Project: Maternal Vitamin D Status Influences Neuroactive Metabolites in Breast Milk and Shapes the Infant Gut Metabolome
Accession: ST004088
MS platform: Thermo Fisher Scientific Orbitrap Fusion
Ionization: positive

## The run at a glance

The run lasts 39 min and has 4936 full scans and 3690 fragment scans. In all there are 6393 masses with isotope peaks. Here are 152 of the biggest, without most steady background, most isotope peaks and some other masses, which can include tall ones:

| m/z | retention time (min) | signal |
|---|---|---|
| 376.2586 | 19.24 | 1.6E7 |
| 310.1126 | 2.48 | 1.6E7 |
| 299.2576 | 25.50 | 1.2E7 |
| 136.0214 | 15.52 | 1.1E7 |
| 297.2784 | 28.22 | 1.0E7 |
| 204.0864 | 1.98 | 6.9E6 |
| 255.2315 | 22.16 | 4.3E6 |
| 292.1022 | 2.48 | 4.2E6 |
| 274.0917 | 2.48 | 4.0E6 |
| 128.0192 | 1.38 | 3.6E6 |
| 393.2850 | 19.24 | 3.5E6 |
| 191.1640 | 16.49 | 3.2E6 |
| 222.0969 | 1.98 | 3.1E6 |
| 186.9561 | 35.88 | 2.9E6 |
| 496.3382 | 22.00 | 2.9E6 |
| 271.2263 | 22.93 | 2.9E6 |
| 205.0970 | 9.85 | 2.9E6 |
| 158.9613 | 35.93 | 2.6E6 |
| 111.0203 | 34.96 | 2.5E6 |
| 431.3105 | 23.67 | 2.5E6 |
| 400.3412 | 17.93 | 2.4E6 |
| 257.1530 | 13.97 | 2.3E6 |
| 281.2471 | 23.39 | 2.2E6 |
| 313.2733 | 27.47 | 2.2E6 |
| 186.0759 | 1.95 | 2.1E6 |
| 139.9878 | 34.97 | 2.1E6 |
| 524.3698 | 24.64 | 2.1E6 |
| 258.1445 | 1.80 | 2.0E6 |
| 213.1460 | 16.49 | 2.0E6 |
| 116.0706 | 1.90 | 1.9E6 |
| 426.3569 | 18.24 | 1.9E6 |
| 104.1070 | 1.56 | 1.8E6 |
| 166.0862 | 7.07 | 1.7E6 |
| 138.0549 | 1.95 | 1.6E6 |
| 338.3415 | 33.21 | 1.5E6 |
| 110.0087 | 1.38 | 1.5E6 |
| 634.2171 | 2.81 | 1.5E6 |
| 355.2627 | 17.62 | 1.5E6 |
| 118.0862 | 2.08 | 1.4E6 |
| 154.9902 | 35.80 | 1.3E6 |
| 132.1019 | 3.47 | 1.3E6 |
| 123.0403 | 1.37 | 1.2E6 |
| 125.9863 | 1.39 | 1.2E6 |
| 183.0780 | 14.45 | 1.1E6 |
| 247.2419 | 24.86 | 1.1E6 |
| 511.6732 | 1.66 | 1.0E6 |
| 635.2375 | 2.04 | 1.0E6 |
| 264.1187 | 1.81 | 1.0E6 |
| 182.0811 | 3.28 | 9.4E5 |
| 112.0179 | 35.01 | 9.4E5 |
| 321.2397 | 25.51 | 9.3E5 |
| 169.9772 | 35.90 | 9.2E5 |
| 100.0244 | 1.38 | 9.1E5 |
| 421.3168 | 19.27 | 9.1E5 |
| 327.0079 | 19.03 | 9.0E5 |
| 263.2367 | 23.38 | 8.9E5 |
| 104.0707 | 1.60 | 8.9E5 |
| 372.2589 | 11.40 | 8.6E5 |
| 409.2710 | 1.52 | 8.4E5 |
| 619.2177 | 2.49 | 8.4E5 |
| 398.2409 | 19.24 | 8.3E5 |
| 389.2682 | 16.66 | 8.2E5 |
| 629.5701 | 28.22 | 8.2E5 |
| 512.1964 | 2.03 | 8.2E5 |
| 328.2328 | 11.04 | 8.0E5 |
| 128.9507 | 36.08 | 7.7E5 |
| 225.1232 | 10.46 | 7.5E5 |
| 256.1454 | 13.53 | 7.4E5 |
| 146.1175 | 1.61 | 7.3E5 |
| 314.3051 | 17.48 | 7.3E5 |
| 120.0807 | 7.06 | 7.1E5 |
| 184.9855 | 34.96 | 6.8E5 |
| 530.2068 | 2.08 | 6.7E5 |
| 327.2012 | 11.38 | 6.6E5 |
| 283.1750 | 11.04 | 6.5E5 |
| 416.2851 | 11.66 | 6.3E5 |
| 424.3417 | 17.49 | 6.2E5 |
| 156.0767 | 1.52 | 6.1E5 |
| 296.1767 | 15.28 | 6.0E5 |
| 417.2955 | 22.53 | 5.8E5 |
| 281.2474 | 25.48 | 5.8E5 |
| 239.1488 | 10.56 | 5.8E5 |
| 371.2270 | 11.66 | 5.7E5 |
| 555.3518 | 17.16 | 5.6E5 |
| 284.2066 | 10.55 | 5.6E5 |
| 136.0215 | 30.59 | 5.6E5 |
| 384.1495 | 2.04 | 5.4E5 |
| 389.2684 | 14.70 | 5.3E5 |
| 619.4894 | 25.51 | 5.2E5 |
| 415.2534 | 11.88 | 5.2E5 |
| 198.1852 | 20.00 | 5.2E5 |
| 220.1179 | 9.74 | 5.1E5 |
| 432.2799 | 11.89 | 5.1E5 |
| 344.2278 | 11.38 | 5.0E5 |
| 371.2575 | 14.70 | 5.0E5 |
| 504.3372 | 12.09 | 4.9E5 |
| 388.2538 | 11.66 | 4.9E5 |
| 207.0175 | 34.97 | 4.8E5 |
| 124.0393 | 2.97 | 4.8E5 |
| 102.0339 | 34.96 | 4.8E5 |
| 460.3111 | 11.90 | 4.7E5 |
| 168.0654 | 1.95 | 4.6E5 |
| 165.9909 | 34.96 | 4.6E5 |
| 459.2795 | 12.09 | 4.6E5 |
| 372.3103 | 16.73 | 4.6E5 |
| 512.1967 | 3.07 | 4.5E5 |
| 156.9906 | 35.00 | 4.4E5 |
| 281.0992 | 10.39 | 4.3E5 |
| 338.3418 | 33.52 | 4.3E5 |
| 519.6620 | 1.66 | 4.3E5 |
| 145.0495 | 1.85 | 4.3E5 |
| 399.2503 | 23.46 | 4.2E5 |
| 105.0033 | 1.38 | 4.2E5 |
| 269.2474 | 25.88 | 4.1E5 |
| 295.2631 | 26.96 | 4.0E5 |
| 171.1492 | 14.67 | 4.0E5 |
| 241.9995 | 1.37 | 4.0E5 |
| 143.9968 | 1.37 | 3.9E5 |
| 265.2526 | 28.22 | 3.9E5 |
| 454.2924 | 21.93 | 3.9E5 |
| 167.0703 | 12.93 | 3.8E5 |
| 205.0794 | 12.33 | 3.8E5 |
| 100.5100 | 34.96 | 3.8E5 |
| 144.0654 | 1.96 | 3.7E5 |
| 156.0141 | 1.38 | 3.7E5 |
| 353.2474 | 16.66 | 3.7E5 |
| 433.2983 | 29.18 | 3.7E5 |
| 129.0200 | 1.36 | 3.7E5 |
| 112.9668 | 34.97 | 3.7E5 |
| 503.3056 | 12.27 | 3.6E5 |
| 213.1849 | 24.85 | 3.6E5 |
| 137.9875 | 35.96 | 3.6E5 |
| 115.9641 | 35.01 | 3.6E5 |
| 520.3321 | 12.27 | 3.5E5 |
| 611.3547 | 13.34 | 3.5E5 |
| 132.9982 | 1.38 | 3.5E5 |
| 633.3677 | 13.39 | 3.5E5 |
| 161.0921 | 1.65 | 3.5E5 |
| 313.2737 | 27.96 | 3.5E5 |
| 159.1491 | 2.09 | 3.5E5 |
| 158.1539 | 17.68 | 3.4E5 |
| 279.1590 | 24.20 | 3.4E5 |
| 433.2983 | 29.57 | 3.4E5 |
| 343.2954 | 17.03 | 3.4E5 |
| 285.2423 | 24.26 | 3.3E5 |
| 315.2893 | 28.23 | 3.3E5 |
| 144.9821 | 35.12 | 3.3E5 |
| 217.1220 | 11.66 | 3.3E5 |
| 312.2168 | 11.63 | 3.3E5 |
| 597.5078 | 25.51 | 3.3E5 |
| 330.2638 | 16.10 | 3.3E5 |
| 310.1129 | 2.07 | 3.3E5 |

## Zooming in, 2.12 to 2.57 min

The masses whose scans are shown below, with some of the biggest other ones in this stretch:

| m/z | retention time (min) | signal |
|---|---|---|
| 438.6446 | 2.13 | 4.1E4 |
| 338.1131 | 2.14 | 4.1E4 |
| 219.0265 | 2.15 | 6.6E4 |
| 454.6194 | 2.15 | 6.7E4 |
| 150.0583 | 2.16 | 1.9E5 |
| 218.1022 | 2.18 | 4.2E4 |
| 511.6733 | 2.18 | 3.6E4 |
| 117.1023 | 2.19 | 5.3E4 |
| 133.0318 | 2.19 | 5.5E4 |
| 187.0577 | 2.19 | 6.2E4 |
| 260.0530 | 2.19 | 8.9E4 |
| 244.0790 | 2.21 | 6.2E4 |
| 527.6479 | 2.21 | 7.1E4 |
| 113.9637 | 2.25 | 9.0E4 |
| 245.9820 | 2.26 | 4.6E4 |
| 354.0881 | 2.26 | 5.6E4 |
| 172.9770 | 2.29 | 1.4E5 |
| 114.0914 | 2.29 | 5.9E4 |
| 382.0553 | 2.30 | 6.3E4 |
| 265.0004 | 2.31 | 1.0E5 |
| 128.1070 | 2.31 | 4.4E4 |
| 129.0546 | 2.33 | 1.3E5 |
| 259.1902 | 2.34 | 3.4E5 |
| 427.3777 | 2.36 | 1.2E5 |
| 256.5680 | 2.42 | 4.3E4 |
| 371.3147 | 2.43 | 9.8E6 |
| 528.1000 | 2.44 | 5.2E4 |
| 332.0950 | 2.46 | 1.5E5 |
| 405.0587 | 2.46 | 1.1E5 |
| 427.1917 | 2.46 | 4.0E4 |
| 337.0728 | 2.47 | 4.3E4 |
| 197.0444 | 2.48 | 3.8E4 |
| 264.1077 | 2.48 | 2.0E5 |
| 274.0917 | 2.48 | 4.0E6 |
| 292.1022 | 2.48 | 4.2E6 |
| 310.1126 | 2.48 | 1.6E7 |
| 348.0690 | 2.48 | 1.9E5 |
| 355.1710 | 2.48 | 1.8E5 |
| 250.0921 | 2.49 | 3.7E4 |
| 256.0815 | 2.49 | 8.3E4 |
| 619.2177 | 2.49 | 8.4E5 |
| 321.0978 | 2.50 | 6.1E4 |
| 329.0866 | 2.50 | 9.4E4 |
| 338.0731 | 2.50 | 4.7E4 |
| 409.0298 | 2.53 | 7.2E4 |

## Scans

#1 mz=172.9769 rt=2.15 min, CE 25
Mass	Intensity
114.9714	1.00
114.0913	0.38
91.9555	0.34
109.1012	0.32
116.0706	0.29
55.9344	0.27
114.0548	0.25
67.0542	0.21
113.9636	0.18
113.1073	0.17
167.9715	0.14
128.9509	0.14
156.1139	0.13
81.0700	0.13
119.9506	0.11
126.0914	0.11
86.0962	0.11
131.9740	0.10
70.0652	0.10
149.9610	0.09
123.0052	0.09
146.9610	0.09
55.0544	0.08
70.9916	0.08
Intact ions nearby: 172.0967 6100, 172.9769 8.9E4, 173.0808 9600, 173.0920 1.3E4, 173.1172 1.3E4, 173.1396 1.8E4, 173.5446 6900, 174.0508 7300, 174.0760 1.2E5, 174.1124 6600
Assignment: Likely inorganic or metal-containing ion. (p = 0.80)

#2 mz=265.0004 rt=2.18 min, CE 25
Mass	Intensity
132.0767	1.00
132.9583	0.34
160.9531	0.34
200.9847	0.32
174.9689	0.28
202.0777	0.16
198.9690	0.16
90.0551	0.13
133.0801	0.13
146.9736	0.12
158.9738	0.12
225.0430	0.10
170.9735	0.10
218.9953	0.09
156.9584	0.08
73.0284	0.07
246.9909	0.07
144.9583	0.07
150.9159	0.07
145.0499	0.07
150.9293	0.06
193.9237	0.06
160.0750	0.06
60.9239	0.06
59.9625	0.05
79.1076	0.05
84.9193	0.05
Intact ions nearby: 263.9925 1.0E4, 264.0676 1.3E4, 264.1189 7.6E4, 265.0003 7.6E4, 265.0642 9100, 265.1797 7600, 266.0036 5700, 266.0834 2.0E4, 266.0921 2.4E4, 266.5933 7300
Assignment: Likely inorganic or metal-containing ion. A better scan would help confirm this. (p = 0.78)

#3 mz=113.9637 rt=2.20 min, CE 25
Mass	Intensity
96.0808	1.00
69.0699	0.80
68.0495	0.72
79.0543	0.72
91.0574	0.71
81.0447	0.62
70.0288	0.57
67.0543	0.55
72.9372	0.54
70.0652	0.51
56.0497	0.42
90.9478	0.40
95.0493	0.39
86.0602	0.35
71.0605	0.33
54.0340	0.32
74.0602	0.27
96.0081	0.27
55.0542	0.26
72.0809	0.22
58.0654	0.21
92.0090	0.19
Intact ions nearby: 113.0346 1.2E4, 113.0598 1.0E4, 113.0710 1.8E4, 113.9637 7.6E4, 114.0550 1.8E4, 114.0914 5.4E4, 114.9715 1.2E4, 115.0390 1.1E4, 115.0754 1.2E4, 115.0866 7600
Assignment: No confident formula. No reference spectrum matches. The spectrum may be mixed.

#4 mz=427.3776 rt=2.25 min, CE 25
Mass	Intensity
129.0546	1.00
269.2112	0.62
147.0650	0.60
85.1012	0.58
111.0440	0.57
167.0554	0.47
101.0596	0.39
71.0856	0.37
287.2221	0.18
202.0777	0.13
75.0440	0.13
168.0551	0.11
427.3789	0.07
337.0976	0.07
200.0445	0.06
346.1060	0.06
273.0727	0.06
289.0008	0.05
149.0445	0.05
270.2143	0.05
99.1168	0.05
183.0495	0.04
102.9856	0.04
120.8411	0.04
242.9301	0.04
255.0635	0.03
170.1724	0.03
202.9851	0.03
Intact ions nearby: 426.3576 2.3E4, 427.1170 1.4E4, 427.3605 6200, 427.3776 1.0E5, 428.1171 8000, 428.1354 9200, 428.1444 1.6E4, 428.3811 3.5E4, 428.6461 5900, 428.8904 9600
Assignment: C26H51O4+; most likely C26H50O4 as [M+H]+. No structure assigned. (p = 0.98). Class: Fatty Acyls.
Possible structures for C26H50O4 [M+H]+ (probability): bis(8-methylnonyl) hexanedioate, CC(C)CCCCCCCOC(=O)CCCCC(=O)OCCCCCCCC(C)C: 0.21; didecyl hexanedioate, CCCCCCCCCCOC(=O)CCCCC(=O)OCCCCCCCCCC: 0.05; CC(C)CCCC(C)CCOC(=O)CCCCC(=O)OCCC(C)CCCC(C)C (in silico): 0.04; bis(5-methyl-2-propan-2-ylhexyl) hexanedioate, CC(C)CCC(COC(=O)CCCCC(=O)OCC(CCC(C)C)C(C)C)C(C)C: 0.04; bis(2-ethyloctyl) hexanedioate, CCCCCCC(CC)COC(=O)CCCCC(=O)OCC(CC)CCCCCC: 0.04; none of these: 0.62
Annotated peaks: m/z 427.3789 C26H51O4+ (precursor); m/z 287.2221 C16H31O4+; m/z 269.2112 C16H29O3+; m/z 147.0650 C6H11O4+; m/z 129.0546 C6H9O3+; m/z 111.0440 C6H7O2+; m/z 101.0596 C5H9O2+; m/z 99.1168 C7H15+; m/z 85.1012 C6H13+; m/z 75.0440 C3H7O2+; m/z 71.0856 C5H11+

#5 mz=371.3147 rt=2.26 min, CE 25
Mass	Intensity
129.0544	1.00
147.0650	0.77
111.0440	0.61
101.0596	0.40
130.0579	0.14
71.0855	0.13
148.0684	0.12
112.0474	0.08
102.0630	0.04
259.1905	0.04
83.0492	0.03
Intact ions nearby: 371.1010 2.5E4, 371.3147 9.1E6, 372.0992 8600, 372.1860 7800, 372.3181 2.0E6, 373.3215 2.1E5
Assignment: Neutral formula C22H42O4 ([M+H]+); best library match Di(2-ethylhexyl) adipate, SMILES CCCCC(CC)COC(=O)CCCCC(=O)OCC(CC)CCCC. Compound class: Fatty Acyls.
Annotated peaks: m/z 259.1905 C14H27O4+; m/z 147.0650 C6H11O4+; m/z 129.0544 C6H9O3+; m/z 111.0440 C6H7O2+; m/z 101.0596 C5H9O2+; m/z 83.0492 C5H7O+; m/z 71.0855 C5H11+

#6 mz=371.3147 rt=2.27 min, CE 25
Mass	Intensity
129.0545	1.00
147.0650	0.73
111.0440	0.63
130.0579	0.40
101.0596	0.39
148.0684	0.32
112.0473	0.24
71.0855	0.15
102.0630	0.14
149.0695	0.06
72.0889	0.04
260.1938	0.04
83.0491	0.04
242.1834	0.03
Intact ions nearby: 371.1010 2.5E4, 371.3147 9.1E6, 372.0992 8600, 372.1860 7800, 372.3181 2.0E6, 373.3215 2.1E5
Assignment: Formula C22H42O4, ion [M+H]+. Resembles Di(2-ethylhexyl) adipate (CCCCC(CC)COC(=O)CCCCC(=O)OCC(CC)CCCC) but not peak for peak; possibly an isomer.
Annotated peaks: m/z 147.0650 C6H11O4+; m/z 129.0545 C6H9O3+; m/z 111.0440 C6H7O2+; m/z 101.0596 C5H9O2+; m/z 83.0491 C5H7O+; m/z 71.0855 C5H11+

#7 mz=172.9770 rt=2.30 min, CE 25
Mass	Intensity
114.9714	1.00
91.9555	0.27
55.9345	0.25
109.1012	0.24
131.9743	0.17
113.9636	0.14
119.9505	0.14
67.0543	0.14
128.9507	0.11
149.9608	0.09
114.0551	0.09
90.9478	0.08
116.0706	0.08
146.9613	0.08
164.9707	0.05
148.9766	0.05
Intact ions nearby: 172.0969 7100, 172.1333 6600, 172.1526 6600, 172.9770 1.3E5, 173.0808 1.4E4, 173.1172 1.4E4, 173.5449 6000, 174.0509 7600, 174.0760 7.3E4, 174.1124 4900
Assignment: Likely inorganic or metal-containing ion. (p = 0.80)

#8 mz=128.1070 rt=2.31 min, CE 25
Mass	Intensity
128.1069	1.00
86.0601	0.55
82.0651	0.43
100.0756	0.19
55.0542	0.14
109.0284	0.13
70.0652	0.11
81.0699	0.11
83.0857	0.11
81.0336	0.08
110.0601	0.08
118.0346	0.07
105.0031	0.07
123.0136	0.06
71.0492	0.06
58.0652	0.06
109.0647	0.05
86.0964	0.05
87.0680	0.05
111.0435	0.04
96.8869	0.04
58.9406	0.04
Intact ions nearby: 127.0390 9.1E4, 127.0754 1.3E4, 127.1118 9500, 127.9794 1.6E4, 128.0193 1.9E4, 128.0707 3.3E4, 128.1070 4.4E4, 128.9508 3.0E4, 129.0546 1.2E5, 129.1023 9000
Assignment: Ion formula probably C7H14NO+. (p = 0.84) The spectrum may be mixed.
Annotated peaks: m/z 128.1069 C7H14NO+ (precursor); m/z 100.0756 C5H10NO+ (C2H4 lost); m/z 86.0964 C5H12N+ (C2H2O lost); m/z 86.0601 C4H8NO+ (C3H6 lost); m/z 83.0857 C6H11+ (CH3NO lost); m/z 82.0651 C5H8N+ (C2H6O lost); m/z 81.0699 C6H9+ (CH5NO lost); m/z 71.0492 C4H7O+ (C3H7N lost); m/z 70.0652 C4H8N+ (C3H6O lost); m/z 58.0652 C3H8N+ (C4H6O lost); m/z 55.0542 C4H7+ (C3H7NO lost)

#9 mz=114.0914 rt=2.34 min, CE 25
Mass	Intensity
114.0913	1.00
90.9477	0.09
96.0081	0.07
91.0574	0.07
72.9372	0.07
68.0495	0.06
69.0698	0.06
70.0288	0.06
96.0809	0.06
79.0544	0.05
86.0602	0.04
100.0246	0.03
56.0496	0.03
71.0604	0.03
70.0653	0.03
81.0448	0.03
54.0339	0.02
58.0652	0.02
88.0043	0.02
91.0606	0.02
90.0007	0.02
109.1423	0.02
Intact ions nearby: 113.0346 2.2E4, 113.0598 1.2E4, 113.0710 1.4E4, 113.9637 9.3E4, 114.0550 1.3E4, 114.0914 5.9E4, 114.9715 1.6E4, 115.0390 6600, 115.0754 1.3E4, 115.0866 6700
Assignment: Ion formula C6H12NO+; adduct and structure open. The spectrum may be mixed.

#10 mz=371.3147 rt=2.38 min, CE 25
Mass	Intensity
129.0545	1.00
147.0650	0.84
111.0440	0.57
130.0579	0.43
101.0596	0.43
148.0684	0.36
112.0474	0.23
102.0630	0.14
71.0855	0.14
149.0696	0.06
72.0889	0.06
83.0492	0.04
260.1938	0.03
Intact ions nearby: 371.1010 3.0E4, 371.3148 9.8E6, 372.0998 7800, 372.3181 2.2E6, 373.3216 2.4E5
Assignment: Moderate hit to Di(2-ethylhexyl) adipate, C(C)CCC(CC)COC(=O)CCCCC(=O)OCC(CC)CCCC; C22H42O4 as [M+H]+. The formula is firmer than the structure.
Annotated peaks: m/z 147.0650 C6H11O4+; m/z 129.0545 C6H9O3+; m/z 111.0440 C6H7O2+; m/z 101.0596 C5H9O2+; m/z 83.0492 C5H7O+; m/z 71.0855 C5H11+

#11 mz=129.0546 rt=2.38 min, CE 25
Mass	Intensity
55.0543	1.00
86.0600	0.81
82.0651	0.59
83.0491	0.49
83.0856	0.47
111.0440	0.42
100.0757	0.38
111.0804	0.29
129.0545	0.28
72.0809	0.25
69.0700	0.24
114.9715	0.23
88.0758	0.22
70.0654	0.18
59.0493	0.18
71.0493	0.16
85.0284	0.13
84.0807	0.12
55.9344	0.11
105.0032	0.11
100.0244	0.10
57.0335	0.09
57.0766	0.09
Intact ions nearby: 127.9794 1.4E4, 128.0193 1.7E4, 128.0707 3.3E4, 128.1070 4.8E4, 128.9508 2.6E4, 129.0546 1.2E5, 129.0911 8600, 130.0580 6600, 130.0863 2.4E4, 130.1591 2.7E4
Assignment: Losses from the precursor: H2O to 111.0440, CH2O2 to 83.0491, C2H2O3 to 55.0543. By mass alone: 111.0440 C6H7O2+, 85.0284 C4H5O2+, 83.0491 C5H7O+, 71.0493 C4H7O+, 69.0700 C5H9+, 59.0493 C3H7O+, 57.0335 C3H5O+, 55.0543 C4H7+. No confident formula. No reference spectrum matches.

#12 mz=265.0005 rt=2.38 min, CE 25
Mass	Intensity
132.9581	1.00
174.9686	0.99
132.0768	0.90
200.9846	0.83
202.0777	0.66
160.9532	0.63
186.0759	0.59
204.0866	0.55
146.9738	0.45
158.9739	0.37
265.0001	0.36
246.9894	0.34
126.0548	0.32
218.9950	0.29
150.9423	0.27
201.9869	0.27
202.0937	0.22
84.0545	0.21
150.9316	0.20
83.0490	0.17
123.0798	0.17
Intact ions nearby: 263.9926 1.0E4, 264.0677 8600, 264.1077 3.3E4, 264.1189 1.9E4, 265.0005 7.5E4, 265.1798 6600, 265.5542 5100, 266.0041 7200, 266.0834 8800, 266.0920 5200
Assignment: Likely inorganic or metal-containing ion. A better scan would help confirm this. (p = 0.78)

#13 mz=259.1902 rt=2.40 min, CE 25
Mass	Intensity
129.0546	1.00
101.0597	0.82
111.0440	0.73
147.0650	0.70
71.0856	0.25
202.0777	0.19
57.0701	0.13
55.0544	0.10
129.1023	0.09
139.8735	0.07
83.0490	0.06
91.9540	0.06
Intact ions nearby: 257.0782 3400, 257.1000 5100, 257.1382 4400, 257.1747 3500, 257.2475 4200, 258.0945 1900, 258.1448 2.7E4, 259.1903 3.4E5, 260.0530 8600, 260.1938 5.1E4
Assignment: [M+H]+ of C14H26O4; probably Mono(2-ethylhexyl) adipate, CCCCC(CC)COC(=O)CCCCC(=O)O or a near isomer. (p = 0.83).
Possible structures for C14H26O4 [M+H]+ (probability): Mono(2-ethylhexyl) adipate, CCCCC(CC)COC(=O)CCCCC(=O)O: 0.20; Diisobutyl adipate, CC(C)COC(=O)CCCCC(=O)OCC(C)C: 0.04; none of these: 0.76
Annotated peaks: m/z 147.0650 C6H11O4+; m/z 129.0546 C6H9O3+; m/z 111.0440 C6H7O2+; m/z 101.0597 C5H9O2+; m/z 83.0490 C5H7O+; m/z 71.0856 C5H11+; m/z 57.0701 C4H9+; m/z 55.0544 C4H7+

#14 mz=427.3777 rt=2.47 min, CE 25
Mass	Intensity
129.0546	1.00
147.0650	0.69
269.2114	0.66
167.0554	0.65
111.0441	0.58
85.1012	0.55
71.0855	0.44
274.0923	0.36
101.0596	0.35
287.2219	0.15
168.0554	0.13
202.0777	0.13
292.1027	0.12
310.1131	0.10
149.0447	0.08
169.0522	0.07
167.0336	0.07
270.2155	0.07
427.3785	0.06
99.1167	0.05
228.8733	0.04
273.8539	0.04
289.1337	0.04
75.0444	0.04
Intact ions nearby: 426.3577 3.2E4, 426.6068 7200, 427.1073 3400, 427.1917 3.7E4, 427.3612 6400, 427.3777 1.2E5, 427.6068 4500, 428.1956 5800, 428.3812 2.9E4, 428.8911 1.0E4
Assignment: C26H51O4+; most likely C26H50O4 as [M+H]+. No structure assigned. (p = 0.98). Class: Fatty Acyls.
Possible structures for C26H50O4 [M+H]+ (probability): bis(8-methylnonyl) hexanedioate, CC(C)CCCCCCCOC(=O)CCCCC(=O)OCCCCCCCC(C)C: 0.21; didecyl hexanedioate, CCCCCCCCCCOC(=O)CCCCC(=O)OCCCCCCCCCC: 0.05; CC(C)CCCC(C)CCOC(=O)CCCCC(=O)OCCC(C)CCCC(C)C (in silico): 0.04; bis(5-methyl-2-propan-2-ylhexyl) hexanedioate, CC(C)CCC(COC(=O)CCCCC(=O)OCC(CCC(C)C)C(C)C)C(C)C: 0.04; bis(2-ethyloctyl) hexanedioate, CCCCCCC(CC)COC(=O)CCCCC(=O)OCC(CC)CCCCCC: 0.04; none of these: 0.62
Annotated peaks: m/z 427.3785 C26H51O4+ (precursor); m/z 287.2219 C16H31O4+; m/z 269.2114 C16H29O3+; m/z 147.0650 C6H11O4+; m/z 129.0546 C6H9O3+; m/z 111.0441 C6H7O2+; m/z 101.0596 C5H9O2+; m/z 99.1167 C7H15+; m/z 85.1012 C6H13+; m/z 71.0855 C5H11+

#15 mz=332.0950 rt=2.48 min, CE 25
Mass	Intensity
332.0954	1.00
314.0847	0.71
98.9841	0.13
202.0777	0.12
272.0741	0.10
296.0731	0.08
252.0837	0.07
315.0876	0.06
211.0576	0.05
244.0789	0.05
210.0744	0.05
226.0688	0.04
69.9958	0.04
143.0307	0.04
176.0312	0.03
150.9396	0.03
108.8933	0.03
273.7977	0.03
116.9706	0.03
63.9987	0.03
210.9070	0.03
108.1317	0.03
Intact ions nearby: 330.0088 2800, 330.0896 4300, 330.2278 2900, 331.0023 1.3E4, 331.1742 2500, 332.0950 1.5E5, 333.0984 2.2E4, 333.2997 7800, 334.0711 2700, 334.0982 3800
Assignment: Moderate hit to N-acetylneuraminate, CC(O)=NC1C(O)CC(O)(C(=O)O)OC1C(O)C(O)CO; C11H19NO9 as [M+Na]+. The formula is firmer than the structure. (Organic oxygen compounds > Organooxygen compounds).
Annotated peaks: m/z 332.0954 C11H19NNaO9+ (precursor); m/z 314.0847 C11H17NNaO8+ (H2O lost); m/z 272.0741 C9H15NNaO7+ (C2H4O2 lost); m/z 252.0837 C10H15NNaO5+ (CH4O4 lost); m/z 244.0789 C8H15NNaO6+ (C3H4O3 lost); m/z 226.0688 C8H13NNaO5+; m/z 211.0576 C8H12NaO5+; m/z 210.0744 C8H13NNaO4+; m/z 143.0307 C4H8NaO4+

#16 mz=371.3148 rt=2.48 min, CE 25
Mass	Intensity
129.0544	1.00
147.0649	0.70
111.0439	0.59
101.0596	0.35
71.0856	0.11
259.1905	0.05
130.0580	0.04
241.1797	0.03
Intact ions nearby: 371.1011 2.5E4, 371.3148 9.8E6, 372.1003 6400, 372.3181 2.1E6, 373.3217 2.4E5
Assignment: C22H42O4, seen as [M+H]+. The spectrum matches Di(2-ethylhexyl) adipate, CCCCC(CC)COC(=O)CCCCC(=O)OCC(CC)CCCC (MSI level 2). Stereochemistry is not determined. Class: Fatty Acyls.
Annotated peaks: m/z 259.1905 C14H27O4+; m/z 241.1797 C14H25O3+; m/z 147.0649 C6H11O4+; m/z 129.0544 C6H9O3+; m/z 111.0439 C6H7O2+; m/z 101.0596 C5H9O2+; m/z 71.0856 C5H11+

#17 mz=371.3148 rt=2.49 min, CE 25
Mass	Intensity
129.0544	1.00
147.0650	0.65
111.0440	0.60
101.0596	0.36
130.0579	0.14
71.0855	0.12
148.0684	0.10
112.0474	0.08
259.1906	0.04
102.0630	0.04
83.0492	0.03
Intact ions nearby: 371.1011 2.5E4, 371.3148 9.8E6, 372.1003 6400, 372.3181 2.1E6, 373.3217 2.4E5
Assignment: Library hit: Di(2-ethylhexyl) adipate; C22H42O4; [M+H]+; CCCCC(CC)COC(=O)CCCCC(=O)OCC(CC)CCCC. (Fatty Acyls).
Annotated peaks: m/z 259.1906 C14H27O4+; m/z 147.0650 C6H11O4+; m/z 129.0544 C6H9O3+; m/z 111.0440 C6H7O2+; m/z 101.0596 C5H9O2+; m/z 83.0492 C5H7O+; m/z 71.0855 C5H11+

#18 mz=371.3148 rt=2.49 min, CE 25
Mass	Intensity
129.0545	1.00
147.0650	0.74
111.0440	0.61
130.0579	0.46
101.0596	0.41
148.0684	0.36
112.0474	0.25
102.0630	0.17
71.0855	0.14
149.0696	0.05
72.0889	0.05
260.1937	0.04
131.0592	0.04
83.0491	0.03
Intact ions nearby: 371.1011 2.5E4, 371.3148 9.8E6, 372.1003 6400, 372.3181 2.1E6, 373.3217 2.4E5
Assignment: Tentatively Di(2-ethylhexyl) adipate, CCCCC(CC)COC(=O)CCCCC(=O)OCC(CC)CCCC (C22H42O4, [M+H]+). (p = 0.69). Class: Fatty Acyls.
Possible structures for C22H42O4 [M+H]+ (probability): Di(2-ethylhexyl) adipate, CCCCC(CC)COC(=O)CCCCC(=O)OCC(CC)CCCC: 0.69; none of these: 0.31
Annotated peaks: m/z 147.0650 C6H11O4+; m/z 129.0545 C6H9O3+; m/z 111.0440 C6H7O2+; m/z 101.0596 C5H9O2+; m/z 71.0855 C5H11+

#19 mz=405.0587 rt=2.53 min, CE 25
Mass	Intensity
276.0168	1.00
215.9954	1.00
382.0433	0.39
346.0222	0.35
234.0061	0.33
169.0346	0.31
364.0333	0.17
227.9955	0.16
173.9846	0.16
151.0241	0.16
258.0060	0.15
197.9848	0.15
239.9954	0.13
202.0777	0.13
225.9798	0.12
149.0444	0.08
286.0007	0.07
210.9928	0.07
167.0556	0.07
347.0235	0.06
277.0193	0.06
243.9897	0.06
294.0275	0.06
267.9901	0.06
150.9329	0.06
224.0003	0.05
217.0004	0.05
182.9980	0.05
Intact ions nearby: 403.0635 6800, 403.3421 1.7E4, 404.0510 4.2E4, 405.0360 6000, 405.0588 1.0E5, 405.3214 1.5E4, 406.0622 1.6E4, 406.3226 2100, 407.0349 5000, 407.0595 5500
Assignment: Losses from the precursor: C5H7NO3 to 276.0168. By mass alone: 149.0444 C5H9O5+. No confident formula. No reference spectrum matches.

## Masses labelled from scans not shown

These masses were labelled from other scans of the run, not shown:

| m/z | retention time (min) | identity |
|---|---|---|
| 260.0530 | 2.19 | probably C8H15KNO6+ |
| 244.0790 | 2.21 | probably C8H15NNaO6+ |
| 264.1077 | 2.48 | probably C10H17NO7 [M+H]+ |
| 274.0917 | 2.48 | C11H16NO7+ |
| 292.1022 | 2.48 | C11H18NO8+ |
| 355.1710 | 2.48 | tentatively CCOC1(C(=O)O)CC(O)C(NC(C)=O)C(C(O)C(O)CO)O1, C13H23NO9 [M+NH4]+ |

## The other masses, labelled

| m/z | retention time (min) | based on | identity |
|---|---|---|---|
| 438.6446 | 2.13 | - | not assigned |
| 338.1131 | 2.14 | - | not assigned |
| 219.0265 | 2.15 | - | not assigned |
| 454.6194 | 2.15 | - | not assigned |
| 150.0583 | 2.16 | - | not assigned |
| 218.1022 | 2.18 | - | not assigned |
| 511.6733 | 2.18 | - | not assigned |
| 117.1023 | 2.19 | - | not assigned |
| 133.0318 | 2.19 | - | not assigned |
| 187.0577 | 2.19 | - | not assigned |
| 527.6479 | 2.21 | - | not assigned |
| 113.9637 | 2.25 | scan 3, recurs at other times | not assigned (perhaps background, or a peak's tail) |
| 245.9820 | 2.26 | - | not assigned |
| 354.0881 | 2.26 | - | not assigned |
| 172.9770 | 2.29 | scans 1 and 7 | probably an inorganic or metal-containing ion |
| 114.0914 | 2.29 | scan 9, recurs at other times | probably C6H12NO+ (the spectrum may be mixed) (perhaps background, or a peak's tail) |
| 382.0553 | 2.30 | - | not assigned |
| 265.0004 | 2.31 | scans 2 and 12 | probably an inorganic or metal-containing ion |
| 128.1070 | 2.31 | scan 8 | tentatively C7H14NO+ (the spectrum may be mixed) |
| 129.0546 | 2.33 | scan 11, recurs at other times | not assigned (perhaps background, or a peak's tail) |
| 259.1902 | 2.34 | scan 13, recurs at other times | likely Mono(2-ethylhexyl) adipate or an isomer, C14H26O4 [M+H]+, usually a lab contaminant (perhaps background, or a peak's tail) |
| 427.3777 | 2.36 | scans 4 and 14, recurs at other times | probably C26H50O4 [M+H]+ (perhaps background, or a peak's tail) |
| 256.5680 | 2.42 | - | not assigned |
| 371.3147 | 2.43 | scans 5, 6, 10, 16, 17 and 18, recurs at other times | putatively Di(2-ethylhexyl) adipate, C22H42O4 [M+H]+, usually a lab contaminant (perhaps background, or a peak's tail) |
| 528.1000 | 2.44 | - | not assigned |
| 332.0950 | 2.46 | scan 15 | tentatively N-acetylneuraminate or an isomer, C11H19NO9 [M+Na]+ |
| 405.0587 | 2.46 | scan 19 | not assigned |
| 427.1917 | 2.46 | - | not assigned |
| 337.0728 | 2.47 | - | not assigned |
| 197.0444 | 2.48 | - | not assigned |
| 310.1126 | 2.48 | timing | probably [M+H]+ of the molecule that gives 332.0950 (tentatively N-acetylneuraminate or an isomer) |
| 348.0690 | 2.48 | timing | probably [M+K]+ of the molecule that gives 332.0950 (tentatively N-acetylneuraminate or an isomer) |
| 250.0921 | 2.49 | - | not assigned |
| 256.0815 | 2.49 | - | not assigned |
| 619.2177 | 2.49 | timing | probably [2M+H]+ of the molecule that gives 332.0950 (tentatively N-acetylneuraminate or an isomer) |
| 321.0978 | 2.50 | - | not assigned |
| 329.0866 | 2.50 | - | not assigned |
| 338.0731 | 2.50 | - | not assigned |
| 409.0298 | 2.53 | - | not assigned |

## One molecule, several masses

- At 2.46 min, 4 masses probably come from one molecule, tentatively N-acetylneuraminate or an isomer (C11H19NO9): 332.0950 [M+Na]+, 310.1126 [M+H]+, 348.0690 [M+K]+ and 619.2177 [2M+H]+.